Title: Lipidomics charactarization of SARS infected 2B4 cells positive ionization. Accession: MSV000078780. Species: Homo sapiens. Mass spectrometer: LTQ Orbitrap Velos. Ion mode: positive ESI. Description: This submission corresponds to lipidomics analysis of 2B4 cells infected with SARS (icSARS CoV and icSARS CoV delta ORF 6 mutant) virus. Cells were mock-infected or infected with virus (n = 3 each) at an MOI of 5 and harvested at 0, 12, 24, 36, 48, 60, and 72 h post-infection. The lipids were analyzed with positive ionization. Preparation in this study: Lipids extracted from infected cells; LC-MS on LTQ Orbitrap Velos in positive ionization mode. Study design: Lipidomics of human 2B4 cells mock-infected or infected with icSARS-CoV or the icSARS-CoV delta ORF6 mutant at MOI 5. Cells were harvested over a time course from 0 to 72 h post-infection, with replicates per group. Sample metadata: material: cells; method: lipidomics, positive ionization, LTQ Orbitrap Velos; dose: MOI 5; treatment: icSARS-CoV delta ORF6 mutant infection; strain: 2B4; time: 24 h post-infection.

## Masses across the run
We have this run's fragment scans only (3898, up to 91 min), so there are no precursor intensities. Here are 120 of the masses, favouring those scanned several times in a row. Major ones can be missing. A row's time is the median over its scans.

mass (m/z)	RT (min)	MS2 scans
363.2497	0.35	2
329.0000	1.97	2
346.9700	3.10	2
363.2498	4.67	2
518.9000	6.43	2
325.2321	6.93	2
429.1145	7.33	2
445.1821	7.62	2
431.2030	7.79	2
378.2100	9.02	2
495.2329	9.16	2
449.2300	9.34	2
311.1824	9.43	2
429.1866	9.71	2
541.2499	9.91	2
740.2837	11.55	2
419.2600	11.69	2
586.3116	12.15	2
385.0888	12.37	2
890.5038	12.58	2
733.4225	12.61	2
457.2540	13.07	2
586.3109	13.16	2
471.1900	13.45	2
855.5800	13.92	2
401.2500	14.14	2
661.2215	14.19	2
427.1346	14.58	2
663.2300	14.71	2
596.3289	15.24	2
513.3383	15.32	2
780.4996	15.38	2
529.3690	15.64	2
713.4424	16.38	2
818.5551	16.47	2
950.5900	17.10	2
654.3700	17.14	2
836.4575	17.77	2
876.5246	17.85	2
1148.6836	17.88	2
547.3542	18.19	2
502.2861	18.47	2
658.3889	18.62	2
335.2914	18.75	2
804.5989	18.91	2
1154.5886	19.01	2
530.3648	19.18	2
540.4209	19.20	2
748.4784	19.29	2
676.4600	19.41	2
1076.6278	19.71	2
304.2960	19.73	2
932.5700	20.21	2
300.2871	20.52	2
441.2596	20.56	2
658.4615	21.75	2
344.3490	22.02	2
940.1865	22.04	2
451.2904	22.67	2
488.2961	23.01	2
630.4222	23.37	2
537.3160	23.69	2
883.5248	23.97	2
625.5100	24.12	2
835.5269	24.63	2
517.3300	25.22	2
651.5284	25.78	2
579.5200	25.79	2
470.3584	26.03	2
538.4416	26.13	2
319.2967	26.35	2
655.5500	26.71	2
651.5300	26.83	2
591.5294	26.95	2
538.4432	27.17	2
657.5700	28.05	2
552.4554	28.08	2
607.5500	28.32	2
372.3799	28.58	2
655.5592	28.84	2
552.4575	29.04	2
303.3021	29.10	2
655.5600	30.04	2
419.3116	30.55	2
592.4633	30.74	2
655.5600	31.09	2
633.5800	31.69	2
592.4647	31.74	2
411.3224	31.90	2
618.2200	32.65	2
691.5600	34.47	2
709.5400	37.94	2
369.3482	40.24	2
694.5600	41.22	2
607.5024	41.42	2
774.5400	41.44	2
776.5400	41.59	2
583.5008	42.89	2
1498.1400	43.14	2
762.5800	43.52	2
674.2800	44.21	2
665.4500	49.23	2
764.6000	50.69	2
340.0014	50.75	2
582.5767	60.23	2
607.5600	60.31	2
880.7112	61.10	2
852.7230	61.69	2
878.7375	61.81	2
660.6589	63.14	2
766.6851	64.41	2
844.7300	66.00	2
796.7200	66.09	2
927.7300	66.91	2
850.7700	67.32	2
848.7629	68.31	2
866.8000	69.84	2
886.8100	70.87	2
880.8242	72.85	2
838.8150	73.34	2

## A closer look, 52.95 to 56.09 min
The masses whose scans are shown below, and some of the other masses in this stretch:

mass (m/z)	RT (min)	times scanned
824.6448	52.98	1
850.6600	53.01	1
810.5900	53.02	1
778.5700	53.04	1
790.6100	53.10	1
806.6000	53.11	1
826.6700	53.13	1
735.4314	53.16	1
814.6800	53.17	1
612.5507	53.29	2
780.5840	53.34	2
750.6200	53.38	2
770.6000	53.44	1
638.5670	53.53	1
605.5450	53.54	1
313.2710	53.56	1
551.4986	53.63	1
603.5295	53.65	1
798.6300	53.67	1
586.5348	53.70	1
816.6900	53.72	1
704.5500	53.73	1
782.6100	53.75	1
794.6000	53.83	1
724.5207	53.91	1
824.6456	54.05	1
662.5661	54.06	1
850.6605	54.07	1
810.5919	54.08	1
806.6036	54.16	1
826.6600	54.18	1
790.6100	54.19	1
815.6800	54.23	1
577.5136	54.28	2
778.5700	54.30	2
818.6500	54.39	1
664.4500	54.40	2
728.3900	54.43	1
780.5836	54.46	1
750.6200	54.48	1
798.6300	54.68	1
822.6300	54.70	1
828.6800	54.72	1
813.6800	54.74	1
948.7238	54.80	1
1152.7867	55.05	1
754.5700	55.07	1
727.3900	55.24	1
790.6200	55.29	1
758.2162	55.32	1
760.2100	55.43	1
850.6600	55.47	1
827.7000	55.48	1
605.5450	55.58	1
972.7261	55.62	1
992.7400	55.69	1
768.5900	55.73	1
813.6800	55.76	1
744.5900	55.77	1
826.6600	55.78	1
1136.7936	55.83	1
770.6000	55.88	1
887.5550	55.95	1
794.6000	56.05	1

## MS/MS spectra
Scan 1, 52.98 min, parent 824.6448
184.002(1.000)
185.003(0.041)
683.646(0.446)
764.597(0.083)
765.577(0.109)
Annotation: Tentative composition C48H91NO7P+. A better scan would help confirm this. Confidence 0.80.

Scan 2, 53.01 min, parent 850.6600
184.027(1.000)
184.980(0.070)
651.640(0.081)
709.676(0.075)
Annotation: Tentatively the lipid PC 42:3 (C50H94NO8P, [M+H-H2O]+). A better scan would help confirm this. Confidence 0.67.
Assigned peaks:
- 184.027 C8H9O3P+•
- 651.640 C46H83O+

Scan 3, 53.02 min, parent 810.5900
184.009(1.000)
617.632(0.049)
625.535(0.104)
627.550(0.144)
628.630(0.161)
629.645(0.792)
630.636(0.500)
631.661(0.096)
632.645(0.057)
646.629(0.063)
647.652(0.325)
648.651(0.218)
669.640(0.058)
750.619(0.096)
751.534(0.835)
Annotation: Tentative composition C46H85NO8P+. A better scan would help confirm this.

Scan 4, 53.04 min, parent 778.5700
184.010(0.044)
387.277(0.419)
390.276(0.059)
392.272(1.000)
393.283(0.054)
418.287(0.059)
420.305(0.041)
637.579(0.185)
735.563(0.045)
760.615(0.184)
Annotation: Tentative composition C45H81NO7P+. A better scan would help confirm this.

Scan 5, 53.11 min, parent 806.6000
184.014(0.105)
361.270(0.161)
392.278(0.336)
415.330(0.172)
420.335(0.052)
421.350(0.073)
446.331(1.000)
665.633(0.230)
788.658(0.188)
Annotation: Tentative composition C47H85NO7P+. A better scan would help confirm this.

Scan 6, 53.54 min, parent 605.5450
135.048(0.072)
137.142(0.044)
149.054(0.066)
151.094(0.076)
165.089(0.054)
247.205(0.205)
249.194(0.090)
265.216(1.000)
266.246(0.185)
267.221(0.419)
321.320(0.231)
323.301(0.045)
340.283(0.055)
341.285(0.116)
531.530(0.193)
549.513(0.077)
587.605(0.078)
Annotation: Tentative composition C39H73O4+.

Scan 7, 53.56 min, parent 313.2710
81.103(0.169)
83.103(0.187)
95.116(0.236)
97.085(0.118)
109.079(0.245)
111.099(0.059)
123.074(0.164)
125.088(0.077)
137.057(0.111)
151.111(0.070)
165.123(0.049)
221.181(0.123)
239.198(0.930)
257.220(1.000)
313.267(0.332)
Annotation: Tentative composition C19H37O3+. Some main peaks are unassigned, so the spectrum may be mixed.

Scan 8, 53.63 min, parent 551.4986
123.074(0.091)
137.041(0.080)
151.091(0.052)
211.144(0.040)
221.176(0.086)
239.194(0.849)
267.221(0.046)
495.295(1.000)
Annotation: Composition C35H67O4+; not identified further. A better scan would help confirm this.

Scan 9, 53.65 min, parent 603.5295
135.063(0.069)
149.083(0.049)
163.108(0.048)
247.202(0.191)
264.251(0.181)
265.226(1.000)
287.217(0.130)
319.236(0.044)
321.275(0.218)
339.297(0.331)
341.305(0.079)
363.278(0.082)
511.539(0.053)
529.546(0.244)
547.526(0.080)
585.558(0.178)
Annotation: Tentative composition C39H71O4+. Some main peaks are unassigned, so the spectrum may be mixed.

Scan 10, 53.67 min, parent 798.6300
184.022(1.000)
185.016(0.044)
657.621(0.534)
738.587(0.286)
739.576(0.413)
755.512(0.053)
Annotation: Tentative composition C46H89NO7P+. A better scan would help confirm this. Some main peaks are unassigned, so the spectrum may be mixed.

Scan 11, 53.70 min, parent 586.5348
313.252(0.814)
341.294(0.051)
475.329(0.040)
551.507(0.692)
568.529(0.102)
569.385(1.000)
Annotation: Tentative composition C35H72NO5+. A better scan would help confirm this.

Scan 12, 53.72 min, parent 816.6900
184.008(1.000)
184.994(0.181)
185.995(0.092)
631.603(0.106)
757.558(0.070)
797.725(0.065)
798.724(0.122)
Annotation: Tentative composition C51H92NO6+. What was isolated is the M+2 isotope of that ion.

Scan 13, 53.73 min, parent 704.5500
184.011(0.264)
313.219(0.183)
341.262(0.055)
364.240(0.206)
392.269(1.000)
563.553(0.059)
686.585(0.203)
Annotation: Tentative composition C39H79NO7P+. A better scan would help confirm this.

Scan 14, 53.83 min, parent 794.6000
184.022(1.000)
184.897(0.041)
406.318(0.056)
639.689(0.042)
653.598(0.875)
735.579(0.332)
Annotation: Tentative composition C46H85NO7P+. A better scan would help confirm this.

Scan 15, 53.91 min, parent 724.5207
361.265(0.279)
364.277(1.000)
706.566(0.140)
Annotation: Tentative composition C41H75NO7P+.

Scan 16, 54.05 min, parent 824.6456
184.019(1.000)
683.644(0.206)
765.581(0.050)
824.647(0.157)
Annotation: Tentative composition C48H91NO7P+. A better scan would help confirm this. Some main peaks are unassigned, so the spectrum may be mixed.

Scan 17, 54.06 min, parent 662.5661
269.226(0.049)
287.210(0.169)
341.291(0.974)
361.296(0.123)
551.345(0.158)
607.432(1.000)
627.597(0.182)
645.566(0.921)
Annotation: Composition C41H76NO5+; not identified further. A better scan would help confirm this.

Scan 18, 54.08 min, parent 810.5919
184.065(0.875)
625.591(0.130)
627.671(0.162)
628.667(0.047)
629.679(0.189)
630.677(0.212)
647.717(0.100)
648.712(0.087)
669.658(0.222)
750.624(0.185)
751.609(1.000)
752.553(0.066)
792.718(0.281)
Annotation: Tentative composition C46H85NO8P+. A better scan would help confirm this.

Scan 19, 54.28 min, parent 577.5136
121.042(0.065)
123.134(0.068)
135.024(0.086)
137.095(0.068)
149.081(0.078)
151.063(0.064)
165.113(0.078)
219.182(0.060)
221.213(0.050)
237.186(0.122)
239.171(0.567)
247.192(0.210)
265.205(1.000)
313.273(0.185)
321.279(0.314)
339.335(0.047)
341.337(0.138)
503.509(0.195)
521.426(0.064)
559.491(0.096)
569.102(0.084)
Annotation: Tentative composition C37H69O4+. A better scan would help confirm this.

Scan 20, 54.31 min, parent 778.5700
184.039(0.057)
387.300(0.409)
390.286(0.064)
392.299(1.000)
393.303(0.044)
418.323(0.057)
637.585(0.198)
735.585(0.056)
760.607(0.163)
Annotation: Composition C45H81NO7P+; not identified further. A better scan would help confirm this.

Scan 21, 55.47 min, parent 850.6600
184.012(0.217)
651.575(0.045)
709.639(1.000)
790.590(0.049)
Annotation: Tentative composition C50H93NO7P+. A better scan would help confirm this.

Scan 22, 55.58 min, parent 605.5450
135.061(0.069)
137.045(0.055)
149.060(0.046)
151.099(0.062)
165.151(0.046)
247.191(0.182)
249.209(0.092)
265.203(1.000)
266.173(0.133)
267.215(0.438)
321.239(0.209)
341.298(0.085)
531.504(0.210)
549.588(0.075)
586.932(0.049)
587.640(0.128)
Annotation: Tentative composition C39H73O4+. A better scan would help confirm this.

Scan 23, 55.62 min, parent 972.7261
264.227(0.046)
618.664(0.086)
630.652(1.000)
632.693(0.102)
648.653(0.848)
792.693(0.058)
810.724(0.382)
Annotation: Tentative composition C54H102NO13+. A better scan would help confirm this. Confidence 0.76.
Assigned peaks:
- 648.653 C47H84+•

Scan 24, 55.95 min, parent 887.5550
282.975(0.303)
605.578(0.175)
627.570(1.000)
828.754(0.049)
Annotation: Composition C45H85NaO13P+; not identified further. A better scan would help confirm this.

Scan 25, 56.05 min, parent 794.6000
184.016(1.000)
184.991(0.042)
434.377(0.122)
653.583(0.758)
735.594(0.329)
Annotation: Tentative composition C46H85NO7P+. A better scan would help confirm this.

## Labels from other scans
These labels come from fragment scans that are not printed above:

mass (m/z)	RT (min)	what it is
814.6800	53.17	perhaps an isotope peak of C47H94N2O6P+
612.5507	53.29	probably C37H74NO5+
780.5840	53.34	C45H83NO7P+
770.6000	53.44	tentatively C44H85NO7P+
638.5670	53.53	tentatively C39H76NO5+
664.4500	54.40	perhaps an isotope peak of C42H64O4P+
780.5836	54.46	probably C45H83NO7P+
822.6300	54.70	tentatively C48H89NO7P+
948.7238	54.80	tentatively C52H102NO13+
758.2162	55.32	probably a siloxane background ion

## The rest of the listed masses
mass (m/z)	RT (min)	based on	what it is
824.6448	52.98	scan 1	tentatively C48H91NO7P+
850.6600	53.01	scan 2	tentatively PC 42:3, C50H94NO8P [M+H-H2O]+
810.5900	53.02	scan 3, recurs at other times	tentatively C46H85NO8P+ (perhaps background, or a peak's tail)
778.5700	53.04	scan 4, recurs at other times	tentatively C45H81NO7P+ (perhaps background, or a peak's tail)
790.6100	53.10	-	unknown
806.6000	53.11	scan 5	tentatively C47H85NO7P+
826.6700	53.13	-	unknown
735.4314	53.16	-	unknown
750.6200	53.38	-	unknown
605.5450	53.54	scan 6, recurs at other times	tentatively C39H73O4+ (perhaps background, or a peak's tail)
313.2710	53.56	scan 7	tentatively C19H37O3+ (the spectrum may be mixed)
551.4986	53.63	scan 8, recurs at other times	probably C35H67O4+ (perhaps background, or a peak's tail)
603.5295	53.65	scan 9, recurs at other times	tentatively C39H71O4+ (the spectrum may be mixed) (perhaps background, or a peak's tail)
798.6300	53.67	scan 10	tentatively C46H89NO7P+ (the spectrum may be mixed)
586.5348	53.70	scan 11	tentatively C35H72NO5+
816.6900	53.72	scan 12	perhaps an isotope peak of C51H92NO6+
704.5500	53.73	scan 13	tentatively C39H79NO7P+
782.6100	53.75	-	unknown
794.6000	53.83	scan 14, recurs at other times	tentatively C46H85NO7P+ (perhaps background, or a peak's tail)
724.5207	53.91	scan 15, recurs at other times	tentatively C41H75NO7P+ (perhaps background, or a peak's tail)
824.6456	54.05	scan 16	tentatively C48H91NO7P+ (the spectrum may be mixed)
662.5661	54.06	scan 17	probably C41H76NO5+
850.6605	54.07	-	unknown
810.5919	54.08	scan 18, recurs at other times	tentatively C46H85NO8P+ (perhaps background, or a peak's tail)
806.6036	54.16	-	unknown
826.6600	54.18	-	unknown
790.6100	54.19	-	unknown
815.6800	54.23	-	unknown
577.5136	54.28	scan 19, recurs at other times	tentatively C37H69O4+ (perhaps background, or a peak's tail)
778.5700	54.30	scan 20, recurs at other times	probably C45H81NO7P+ (perhaps background, or a peak's tail)
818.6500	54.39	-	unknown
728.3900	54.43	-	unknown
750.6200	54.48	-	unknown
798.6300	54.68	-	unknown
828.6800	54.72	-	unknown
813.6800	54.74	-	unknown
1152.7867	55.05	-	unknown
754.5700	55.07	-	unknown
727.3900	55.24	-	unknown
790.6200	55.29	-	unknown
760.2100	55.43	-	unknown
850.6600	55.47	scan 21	tentatively C50H93NO7P+
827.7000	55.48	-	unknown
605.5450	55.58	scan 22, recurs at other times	tentatively C39H73O4+ (perhaps background, or a peak's tail)
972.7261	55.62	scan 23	tentatively C54H102NO13+
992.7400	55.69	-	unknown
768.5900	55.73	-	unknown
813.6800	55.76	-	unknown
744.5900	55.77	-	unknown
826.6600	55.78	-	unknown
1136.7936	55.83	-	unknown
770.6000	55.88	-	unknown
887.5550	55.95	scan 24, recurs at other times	probably C45H85NaO13P+ (perhaps background, or a peak's tail)
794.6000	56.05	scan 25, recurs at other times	tentatively C46H85NO7P+ (perhaps background, or a peak's tail)